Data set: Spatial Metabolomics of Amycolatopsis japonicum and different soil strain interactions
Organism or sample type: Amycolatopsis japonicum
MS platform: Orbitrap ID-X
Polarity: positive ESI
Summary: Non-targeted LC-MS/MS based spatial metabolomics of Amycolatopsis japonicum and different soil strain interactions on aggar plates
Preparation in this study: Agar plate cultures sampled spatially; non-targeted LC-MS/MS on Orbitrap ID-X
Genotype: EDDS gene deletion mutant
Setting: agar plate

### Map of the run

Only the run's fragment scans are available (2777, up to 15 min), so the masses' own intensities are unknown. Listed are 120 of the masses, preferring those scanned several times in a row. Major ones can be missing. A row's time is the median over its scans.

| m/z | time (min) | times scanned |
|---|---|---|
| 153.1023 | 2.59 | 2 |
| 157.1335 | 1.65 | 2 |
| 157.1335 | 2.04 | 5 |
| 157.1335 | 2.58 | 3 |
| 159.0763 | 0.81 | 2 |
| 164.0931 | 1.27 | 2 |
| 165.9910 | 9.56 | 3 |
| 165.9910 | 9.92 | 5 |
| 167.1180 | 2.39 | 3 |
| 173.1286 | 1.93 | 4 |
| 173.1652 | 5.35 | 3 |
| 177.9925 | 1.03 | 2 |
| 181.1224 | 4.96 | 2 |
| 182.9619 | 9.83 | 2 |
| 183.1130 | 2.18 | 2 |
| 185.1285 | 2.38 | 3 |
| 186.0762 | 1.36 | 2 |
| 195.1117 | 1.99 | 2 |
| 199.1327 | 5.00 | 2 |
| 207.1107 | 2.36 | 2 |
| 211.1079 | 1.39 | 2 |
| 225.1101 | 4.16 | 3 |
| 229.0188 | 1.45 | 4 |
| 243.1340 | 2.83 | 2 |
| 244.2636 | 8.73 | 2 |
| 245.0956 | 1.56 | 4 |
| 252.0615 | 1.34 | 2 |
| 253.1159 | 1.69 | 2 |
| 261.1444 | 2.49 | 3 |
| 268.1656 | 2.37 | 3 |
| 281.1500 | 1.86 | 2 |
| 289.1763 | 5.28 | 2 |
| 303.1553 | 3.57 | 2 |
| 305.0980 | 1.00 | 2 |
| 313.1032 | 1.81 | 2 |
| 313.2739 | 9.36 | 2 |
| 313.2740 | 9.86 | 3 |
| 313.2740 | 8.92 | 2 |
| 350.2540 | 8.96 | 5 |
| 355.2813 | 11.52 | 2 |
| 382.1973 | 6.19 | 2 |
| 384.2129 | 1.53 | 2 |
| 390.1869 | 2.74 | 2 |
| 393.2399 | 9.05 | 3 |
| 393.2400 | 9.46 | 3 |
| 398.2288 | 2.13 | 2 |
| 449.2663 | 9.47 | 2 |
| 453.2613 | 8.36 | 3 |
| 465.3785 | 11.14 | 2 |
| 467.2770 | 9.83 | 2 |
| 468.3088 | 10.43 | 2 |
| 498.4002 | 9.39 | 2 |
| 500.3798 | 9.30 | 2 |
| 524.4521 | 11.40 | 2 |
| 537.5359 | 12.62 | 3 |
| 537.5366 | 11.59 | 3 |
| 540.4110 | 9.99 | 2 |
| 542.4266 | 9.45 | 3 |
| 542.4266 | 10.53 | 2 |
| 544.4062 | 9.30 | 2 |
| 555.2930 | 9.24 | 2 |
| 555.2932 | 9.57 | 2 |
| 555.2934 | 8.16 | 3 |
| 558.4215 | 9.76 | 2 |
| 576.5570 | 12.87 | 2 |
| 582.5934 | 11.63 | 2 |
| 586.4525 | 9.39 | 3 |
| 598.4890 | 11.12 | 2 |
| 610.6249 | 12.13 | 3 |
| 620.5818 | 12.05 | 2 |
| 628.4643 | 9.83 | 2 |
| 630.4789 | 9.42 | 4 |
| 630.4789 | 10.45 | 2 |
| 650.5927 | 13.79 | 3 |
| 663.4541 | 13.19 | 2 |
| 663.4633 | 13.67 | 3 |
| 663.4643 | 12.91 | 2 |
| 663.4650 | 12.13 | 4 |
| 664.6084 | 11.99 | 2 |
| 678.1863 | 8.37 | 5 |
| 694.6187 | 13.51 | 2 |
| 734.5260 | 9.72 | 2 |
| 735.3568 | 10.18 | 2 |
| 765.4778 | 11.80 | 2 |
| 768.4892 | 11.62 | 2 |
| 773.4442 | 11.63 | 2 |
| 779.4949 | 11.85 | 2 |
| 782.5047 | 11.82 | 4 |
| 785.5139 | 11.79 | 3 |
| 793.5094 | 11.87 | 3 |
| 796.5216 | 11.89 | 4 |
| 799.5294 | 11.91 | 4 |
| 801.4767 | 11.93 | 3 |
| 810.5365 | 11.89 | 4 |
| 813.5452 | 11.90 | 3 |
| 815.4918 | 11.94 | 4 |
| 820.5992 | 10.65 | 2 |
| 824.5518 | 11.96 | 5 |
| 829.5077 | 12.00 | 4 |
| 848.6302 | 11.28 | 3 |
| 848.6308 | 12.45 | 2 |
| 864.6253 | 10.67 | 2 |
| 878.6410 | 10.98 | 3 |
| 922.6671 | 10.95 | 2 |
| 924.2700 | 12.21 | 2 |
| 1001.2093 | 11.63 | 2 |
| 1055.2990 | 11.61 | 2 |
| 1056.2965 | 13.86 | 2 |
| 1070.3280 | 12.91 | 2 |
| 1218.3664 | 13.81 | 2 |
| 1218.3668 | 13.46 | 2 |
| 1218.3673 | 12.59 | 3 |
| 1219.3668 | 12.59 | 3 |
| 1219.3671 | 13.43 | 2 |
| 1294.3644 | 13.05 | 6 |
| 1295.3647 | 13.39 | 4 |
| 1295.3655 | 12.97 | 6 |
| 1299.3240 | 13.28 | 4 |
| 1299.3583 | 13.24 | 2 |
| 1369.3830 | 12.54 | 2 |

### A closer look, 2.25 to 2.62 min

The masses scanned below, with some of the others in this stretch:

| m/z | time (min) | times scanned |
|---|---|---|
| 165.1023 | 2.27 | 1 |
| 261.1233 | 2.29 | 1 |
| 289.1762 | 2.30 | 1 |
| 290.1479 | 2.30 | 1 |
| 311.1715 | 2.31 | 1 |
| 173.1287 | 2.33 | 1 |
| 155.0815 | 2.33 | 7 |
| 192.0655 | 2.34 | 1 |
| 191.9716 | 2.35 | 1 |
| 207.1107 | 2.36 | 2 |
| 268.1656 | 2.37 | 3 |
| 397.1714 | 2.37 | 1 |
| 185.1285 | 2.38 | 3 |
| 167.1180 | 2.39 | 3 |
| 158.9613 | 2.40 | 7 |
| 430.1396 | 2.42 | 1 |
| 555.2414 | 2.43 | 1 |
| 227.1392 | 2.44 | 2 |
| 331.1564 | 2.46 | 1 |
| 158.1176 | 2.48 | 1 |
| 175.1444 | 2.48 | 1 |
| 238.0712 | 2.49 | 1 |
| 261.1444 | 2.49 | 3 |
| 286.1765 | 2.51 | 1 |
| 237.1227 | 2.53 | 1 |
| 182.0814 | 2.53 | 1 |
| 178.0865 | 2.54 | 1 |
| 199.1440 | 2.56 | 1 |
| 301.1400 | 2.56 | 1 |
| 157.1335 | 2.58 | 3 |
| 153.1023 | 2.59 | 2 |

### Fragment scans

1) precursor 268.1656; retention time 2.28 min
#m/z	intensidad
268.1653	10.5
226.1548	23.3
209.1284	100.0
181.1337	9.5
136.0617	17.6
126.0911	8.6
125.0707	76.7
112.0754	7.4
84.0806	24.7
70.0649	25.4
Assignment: Best ion formula, uncertain: C13H22N3O3+. Confidence 0.66. Likely class: Carboxylic acids and derivatives.
Peak formulas, by exact mass:
- 268.1653 C13H22N3O3+ precursor
- 226.1548 C11H20N3O2+ (C2H2O lost)
- 209.1284 C11H17N2O2+ (C2H5NO lost)
- 181.1337 C10H17N2O+ (C3H5NO2 lost)
- 126.0911 C7H12NO+
- 125.0707 C6H9N2O+
- 112.0754 C6H10NO+
- 84.0806 C5H10N+
- 70.0649 C4H8N+

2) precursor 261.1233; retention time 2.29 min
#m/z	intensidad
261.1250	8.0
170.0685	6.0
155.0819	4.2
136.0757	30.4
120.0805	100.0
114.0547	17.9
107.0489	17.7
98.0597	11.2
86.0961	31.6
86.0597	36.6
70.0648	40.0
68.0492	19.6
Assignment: Ion C14H17N2O3+, likely [M+H]+ of C14H16N2O3; structure open. Confidence 0.93. Likely class: Carboxylic acids and derivatives.
Peak formulas, by exact mass:
- 261.1250 C14H17N2O3+ precursor
- 155.0819 C7H11N2O2+
- 136.0757 C8H10NO+
- 120.0805 C8H10N+
- 114.0547 C5H8NO2+
- 107.0489 C7H7O+
- 98.0597 C5H8NO+
- 86.0961 C5H12N+
- 86.0597 C4H8NO+
- 70.0648 C4H8N+
- 68.0492 C4H6N+

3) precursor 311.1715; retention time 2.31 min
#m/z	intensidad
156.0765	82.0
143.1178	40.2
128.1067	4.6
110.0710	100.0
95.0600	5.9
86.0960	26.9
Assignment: Ion C14H23N4O4+, likely [M+H]+ of C14H22N4O4; structure open. Confidence 0.97.
Peak formulas, by exact mass:
- 156.0765 C6H10N3O2+
- 143.1178 C7H15N2O+
- 128.1067 C7H14NO+
- 110.0710 C5H8N3+
- 95.0600 C5H7N2+
- 86.0960 C5H12N+

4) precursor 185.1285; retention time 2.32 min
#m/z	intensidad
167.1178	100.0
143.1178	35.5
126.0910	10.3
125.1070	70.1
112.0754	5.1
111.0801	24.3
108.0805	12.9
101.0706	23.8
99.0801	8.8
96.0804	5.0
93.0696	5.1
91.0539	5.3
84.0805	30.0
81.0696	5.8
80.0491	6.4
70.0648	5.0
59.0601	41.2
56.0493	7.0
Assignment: Composition C9H17N2O2+; not identified further. Confidence 1.00.
Peak formulas, by exact mass:
- 167.1178 C9H15N2O+ (H2O lost)
- 143.1178 C7H15N2O+ (C2H2O lost)
- 126.0910 C7H12NO+ (C2H5NO lost)
- 125.1070 C7H13N2+ (C2H4O2 lost)
- 112.0754 C6H10NO+ (C3H7NO lost)
- 111.0801 C7H11O+ (C2H6N2O lost)
- 108.0805 C7H10N+ (C2H7NO2 lost)
- 101.0706 C4H9N2O+ (C5H8O lost)
- 99.0801 C6H11O+ (C3H6N2O lost)
- 96.0804 C6H10N+ (C3H7NO2 lost)
- 93.0696 C7H9+ (C2H8N2O2 lost)
- 91.0539 C7H7+
- 84.0805 C5H10N+
- 81.0696 C6H9+
- 80.0491 C5H6N+
- 70.0648 C4H8N+
- 59.0601 C2H7N2+
- 56.0493 C3H6N+

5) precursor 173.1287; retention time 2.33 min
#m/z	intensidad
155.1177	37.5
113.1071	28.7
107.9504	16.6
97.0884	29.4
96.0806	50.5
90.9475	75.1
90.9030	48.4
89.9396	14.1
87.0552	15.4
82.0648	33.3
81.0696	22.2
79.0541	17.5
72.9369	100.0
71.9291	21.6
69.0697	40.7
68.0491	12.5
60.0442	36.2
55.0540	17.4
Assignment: Best ion formula, uncertain: C8H17N2O2+. Confidence 0.66.
Peak formulas, by exact mass:
- 155.1177 C8H15N2O+ (H2O lost)
- 113.1071 C6H13N2+ (C2H4O2 lost)
- 96.0806 C6H10N+ (C2H7NO2 lost)
- 87.0552 C3H7N2O+ (C5H10O lost)
- 82.0648 C5H8N+ (C3H9NO2 lost)
- 81.0696 C6H9+ (C2H8N2O2 lost)
- 79.0541 C6H7+
- 69.0697 C5H9+
- 68.0491 C4H6N+
- 60.0442 C2H6NO+
- 55.0540 C4H7+

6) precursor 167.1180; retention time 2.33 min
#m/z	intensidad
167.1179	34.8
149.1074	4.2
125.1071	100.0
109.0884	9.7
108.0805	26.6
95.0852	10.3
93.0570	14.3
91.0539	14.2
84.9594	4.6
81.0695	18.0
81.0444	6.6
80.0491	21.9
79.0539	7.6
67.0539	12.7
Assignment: Composition C9H15N2O+; not identified further. Confidence 1.00.
Peak formulas, by exact mass:
- 167.1179 C9H15N2O+ precursor
- 149.1074 C9H13N2+ (H2O lost)
- 125.1071 C7H13N2+ (C2H2O lost)
- 108.0805 C7H10N+ (C2H5NO lost)
- 95.0852 C7H11+ (C2H4N2O lost)
- 93.0570 C6H7N+•
- 91.0539 C7H7+ (C2H8N2O lost)
- 81.0695 C6H9+ (C3H6N2O lost)
- 81.0444 C4H5N2+ (C5H10O lost)
- 80.0491 C5H6N+ (C4H9NO lost)
- 79.0539 C6H7+ (C3H8N2O lost)
- 67.0539 C5H7+

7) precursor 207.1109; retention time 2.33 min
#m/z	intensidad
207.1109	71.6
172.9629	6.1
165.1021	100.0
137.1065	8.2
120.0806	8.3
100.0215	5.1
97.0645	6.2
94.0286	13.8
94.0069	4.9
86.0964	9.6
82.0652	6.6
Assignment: Ion C9H16N2NaO2+, likely [M+Na]+ of C9H16N2O2; structure open. Another ion of the same compound would help confirm this. Confidence 0.74.
Peak formulas, by exact mass:
- 207.1109 C9H16N2NaO2+ precursor
- 165.1021 C9H13N2O+
- 137.1065 C8H13N2+ (CH3NaO2 lost)
- 120.0806 C8H10N+
- 97.0645 C6H9O+
- 94.0286 C5H4NO+
- 86.0964 C5H12N+
- 82.0652 C5H8N+

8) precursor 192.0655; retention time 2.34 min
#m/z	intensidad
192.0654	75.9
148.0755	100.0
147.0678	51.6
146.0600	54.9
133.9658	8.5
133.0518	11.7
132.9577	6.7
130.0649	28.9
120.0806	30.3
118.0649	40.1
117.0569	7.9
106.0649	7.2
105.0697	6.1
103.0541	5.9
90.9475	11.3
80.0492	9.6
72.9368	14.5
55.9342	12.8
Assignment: Ion C10H10NO3+, likely [M+H]+ of C10H9NO3; structure open. Confidence 0.92.
Peak formulas, by exact mass:
- 192.0654 C10H10NO3+ precursor
- 148.0755 C9H10NO+ (CO2 lost)
- 147.0678 C9H9NO+•
- 146.0600 C9H8NO+ (CH2O2 lost)
- 133.0518 C8H7NO+•
- 130.0649 C9H8N+ (CH2O3 lost)
- 120.0806 C8H10N+ (C2O3 lost)
- 118.0649 C8H8N+ (C2H2O3 lost)
- 106.0649 C7H8N+ (C3H2O3 lost)
- 105.0697 C8H9+ (C2HNO3 lost)
- 103.0541 C8H7+ (C2H3NO3 lost)
- 80.0492 C5H6N+

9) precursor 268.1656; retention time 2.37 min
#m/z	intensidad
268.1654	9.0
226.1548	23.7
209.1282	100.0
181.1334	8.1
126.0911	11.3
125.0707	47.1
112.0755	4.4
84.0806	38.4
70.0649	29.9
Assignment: Ion C13H22N3O3+, likely [M+H]+ of C13H21N3O3; structure open. Confidence 0.92. Likely class: Carboxylic acids and derivatives.
Candidates for C13H21N3O3 [M+H]+, with the chance of each:
- CC(=O)NCCCCC1NC(=O)C2CCCN2C1=O (in silico): 21%
- other: 79%
Peak formulas, by exact mass:
- 268.1654 C13H22N3O3+ precursor
- 226.1548 C11H20N3O2+ (C2H2O lost)
- 209.1282 C11H17N2O2+ (C2H5NO lost)
- 181.1334 C10H17N2O+ (C3H5NO2 lost)
- 126.0911 C7H12NO+
- 125.0707 C6H9N2O+
- 112.0755 C6H10NO+
- 84.0806 C5H10N+
- 70.0649 C4H8N+

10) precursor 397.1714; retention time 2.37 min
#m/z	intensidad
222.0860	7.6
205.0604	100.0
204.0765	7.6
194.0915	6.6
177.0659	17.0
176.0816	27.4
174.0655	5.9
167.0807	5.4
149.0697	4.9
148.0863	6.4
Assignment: Ion C17H25N4O7+, likely [M+H]+ of C17H24N4O7; structure open. Confidence 0.81. Likely class: Carboxylic acids and derivatives.
Peak formulas, by exact mass:
- 222.0860 C10H12N3O3+
- 205.0604 C10H9N2O3+
- 204.0765 C10H10N3O2+
- 194.0915 C9H12N3O2+
- 177.0659 C9H9N2O2+
- 176.0816 C9H10N3O+
- 174.0655 C9H8N3O+
- 167.0807 C8H11N2O2+
- 149.0697 C8H9N2O+
- 148.0863 C8H10N3+

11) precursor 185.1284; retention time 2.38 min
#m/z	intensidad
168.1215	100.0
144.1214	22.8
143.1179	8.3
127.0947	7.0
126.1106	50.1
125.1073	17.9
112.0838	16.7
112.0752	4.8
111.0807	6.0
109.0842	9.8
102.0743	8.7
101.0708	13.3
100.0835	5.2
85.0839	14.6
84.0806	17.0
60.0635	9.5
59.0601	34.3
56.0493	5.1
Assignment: Comes out with scan 7, and together they fit one molecule, C9H16N2O2, as [M+Na]+ there and [M+H]+ here. That would make the ion C9H17N2O2+.

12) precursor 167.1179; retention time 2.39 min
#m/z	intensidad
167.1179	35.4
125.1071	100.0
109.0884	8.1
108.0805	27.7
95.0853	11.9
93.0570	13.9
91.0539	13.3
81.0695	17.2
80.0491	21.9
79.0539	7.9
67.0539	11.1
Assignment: Composition C9H15N2O+; not identified further. Confidence 1.00.
Peak formulas, by exact mass:
- 167.1179 C9H15N2O+ precursor
- 125.1071 C7H13N2+ (C2H2O lost)
- 108.0805 C7H10N+ (C2H5NO lost)
- 95.0853 C7H11+ (C2H4N2O lost)
- 93.0570 C6H7N+•
- 91.0539 C7H7+ (C2H8N2O lost)
- 81.0695 C6H9+ (C3H6N2O lost)
- 80.0491 C5H6N+ (C4H9NO lost)
- 79.0539 C6H7+ (C3H8N2O lost)
- 67.0539 C5H7+

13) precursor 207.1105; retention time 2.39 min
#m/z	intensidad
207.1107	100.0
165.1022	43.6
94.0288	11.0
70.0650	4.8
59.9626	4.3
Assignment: Ion C9H16N2NaO2+, likely [M+Na]+ of C9H16N2O2; structure open. Another ion of the same compound would help confirm this. Confidence 0.76.
Peak formulas, by exact mass:
- 207.1107 C9H16N2NaO2+ precursor
- 165.1022 C9H13N2O+
- 94.0288 C5H4NO+
- 70.0650 C4H8N+

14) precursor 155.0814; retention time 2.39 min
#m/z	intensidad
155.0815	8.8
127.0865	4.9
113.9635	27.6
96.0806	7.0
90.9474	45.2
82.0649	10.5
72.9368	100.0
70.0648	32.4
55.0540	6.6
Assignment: Best ion formula, uncertain: C7H11N2O2+. Much of the strong signal is not assigned to this ion.

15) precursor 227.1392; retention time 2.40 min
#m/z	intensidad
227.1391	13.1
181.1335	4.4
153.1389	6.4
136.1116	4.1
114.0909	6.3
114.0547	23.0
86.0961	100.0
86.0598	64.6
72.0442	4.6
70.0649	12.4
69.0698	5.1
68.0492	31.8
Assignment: Tentative: cyclo(L-Leu-L-4-Hyp) (C11H18N2O3, [M+H]+), CC(C)CC1NC(=O)C2CC(O)CN2C1=O, or a close isomer. (Organic acids and derivatives / Carboxylic acids and derivatives).
Peak formulas, by exact mass:
- 227.1391 C11H19N2O3+ precursor
- 181.1335 C10H17N2O+ (CH2O2 lost)
- 153.1389 C9H17N2+ (C2H2O3 lost)
- 136.1116 C9H14N+ (C2H5NO3 lost)
- 114.0909 C6H12NO+
- 114.0547 C5H8NO2+
- 86.0961 C5H12N+
- 86.0598 C4H8NO+
- 72.0442 C3H6NO+
- 70.0649 C4H8N+
- 69.0698 C5H9+
- 68.0492 C4H6N+

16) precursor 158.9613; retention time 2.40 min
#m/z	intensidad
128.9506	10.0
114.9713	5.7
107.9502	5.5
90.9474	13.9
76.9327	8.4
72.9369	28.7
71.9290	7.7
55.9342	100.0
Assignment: Reads as salt cluster ion. Confidence 0.80.

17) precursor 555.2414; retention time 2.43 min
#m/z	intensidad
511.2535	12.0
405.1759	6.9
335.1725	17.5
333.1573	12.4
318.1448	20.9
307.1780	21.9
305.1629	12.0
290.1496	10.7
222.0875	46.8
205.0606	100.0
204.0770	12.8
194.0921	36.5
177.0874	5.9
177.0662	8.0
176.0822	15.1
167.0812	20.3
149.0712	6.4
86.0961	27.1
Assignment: By mass alone: 167.0812 C8H11N2O2+, 86.0961 C5H12N+. No confident formula. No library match.

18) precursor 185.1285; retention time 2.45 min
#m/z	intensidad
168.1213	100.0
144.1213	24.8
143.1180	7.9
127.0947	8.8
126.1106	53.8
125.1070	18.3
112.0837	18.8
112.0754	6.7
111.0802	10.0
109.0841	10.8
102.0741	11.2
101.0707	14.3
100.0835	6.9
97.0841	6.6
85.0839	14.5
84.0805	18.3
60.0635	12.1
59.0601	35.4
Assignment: Comes out with scan 7, and together they fit one molecule, C9H16N2O2, as [M+Na]+ there and [M+H]+ here. So this ion is probably C9H17N2O2+.

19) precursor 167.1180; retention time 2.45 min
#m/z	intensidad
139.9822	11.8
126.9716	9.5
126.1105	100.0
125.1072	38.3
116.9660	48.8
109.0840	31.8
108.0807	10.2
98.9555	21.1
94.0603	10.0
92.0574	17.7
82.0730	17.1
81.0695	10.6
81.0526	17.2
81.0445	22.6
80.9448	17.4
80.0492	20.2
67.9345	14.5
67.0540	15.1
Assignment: Best ion formula, uncertain: C9H15N2O+. Much of the strong signal is not assigned to this ion.

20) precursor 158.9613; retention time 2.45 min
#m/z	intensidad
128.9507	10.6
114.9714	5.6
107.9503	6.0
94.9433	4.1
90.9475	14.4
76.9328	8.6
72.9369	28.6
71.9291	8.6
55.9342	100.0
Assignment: Reads as salt cluster ion. Confidence 0.80.

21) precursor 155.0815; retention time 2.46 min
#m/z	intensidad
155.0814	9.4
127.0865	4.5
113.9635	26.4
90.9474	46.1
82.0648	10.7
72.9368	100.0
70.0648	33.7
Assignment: Best ion formula, uncertain: C7H11N2O2+. Much of the strong signal is not assigned to this ion.

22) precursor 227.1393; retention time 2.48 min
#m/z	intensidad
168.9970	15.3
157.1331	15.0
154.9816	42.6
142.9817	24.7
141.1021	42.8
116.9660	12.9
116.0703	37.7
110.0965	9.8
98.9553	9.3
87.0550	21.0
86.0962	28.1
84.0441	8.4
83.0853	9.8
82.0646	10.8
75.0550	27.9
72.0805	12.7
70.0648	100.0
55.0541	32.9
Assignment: Ion C11H19N2O3+, likely [M+H]+ of C11H18N2O3; structure open. Confidence 0.72.
Peak formulas, by exact mass:
- 157.1331 C8H17N2O+ (C3H2O2 lost)
- 141.1021 C7H13N2O+ (C4H6O2 lost)
- 116.0703 C5H10NO2+
- 110.0965 C7H12N+
- 87.0550 C3H7N2O+
- 86.0962 C5H12N+
- 84.0441 C4H6NO+
- 83.0853 C6H11+
- 82.0646 C5H8N+
- 75.0550 C2H7N2O+
- 72.0805 C4H10N+
- 70.0648 C4H8N+
- 55.0541 C4H7+

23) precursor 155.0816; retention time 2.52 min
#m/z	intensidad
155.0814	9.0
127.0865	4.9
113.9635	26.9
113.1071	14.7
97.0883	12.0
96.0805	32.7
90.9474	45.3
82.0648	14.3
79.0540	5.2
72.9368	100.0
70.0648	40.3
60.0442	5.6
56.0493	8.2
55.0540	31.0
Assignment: Best ion formula, uncertain: C7H11N2O2+. Much of the strong signal is not assigned to this ion.

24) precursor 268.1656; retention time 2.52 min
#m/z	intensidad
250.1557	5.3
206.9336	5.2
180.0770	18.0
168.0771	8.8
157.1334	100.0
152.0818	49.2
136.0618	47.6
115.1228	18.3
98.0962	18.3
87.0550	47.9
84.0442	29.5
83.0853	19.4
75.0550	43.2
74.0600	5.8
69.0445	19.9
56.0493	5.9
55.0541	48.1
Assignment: Best ion formula, uncertain: C13H22N3O3+. Confidence 0.58.
Peak formulas, by exact mass:
- 180.0770 C8H10N3O2+ (C5H12O lost)
- 168.0771 C7H10N3O2+
- 157.1334 C8H17N2O+
- 152.0818 C7H10N3O+
- 115.1228 C6H15N2+
- 98.0962 C6H12N+
- 87.0550 C3H7N2O+
- 84.0442 C4H6NO+
- 83.0853 C6H11+
- 75.0550 C2H7N2O+
- 74.0600 C3H8NO+
- 69.0445 C3H5N2+
- 56.0493 C3H6N+
- 55.0541 C4H7+

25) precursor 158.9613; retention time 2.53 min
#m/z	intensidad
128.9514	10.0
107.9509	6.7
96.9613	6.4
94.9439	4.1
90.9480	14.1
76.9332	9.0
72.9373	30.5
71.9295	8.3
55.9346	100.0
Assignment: Reads as salt cluster ion. Confidence 0.80.

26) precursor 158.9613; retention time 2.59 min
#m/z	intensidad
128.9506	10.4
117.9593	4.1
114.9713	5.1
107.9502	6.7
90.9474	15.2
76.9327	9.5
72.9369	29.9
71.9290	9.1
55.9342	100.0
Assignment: Reads as salt cluster ion. Confidence 0.80.

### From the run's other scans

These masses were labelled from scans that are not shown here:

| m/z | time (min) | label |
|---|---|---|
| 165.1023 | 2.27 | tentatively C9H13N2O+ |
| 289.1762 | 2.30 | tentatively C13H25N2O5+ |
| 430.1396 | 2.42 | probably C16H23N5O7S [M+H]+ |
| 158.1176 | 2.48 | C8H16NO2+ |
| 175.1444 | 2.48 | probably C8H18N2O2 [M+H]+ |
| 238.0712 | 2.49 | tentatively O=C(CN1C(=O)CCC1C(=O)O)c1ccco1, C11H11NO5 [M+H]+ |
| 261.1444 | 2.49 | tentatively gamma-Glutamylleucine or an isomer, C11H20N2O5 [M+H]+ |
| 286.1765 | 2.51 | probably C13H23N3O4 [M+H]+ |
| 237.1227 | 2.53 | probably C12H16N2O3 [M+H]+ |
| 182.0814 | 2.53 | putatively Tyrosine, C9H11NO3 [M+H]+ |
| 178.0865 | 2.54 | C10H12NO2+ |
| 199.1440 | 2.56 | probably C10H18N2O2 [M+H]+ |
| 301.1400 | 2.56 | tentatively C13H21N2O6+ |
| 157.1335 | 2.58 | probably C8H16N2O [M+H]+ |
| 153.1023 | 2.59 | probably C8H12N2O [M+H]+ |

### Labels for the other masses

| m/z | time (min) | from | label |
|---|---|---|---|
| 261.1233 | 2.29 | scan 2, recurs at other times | probably C14H16N2O3 [M+H]+ (perhaps background, or a peak's tail) |
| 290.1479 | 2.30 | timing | probably [M+Na]+ of the molecule that gives 268.1656 (C13H21N3O3) |
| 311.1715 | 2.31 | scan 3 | probably C14H22N4O4 [M+H]+ |
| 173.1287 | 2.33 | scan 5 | tentatively C8H17N2O2+ |
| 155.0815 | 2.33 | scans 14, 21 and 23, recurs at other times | tentatively C7H11N2O2+ (the spectrum may be mixed) (perhaps background, or a peak's tail) |
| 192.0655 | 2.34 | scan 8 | probably C10H9NO3 [M+H]+ |
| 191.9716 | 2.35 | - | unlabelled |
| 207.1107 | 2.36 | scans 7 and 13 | probably C9H16N2O2 [M+Na]+ |
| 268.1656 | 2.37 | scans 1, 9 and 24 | probably C13H21N3O3 [M+H]+ |
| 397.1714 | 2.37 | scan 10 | probably C17H24N4O7 [M+H]+ |
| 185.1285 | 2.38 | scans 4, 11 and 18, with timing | probably [M+H]+ of the molecule that gives 207.1107 (C9H16N2O2) |
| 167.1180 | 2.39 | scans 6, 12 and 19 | C9H15N2O+ |
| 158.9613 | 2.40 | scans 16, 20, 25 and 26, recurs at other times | probably a salt cluster ion (perhaps background, or a peak's tail) |
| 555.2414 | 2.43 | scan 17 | unlabelled |
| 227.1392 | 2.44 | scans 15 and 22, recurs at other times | tentatively cyclo(L-Leu-L-4-Hyp) or an isomer, C11H18N2O3 [M+H]+ (perhaps background, or a peak's tail) |
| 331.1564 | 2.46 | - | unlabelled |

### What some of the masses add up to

- At 2.36 min, 2 masses probably come from one molecule, C9H16N2O2: 207.1107 [M+Na]+ and 185.1285 [M+H]+.
- At 2.37 min, 2 masses probably come from one molecule, C13H21N3O3: 268.1656 [M+H]+ and 290.1479 [M+Na]+.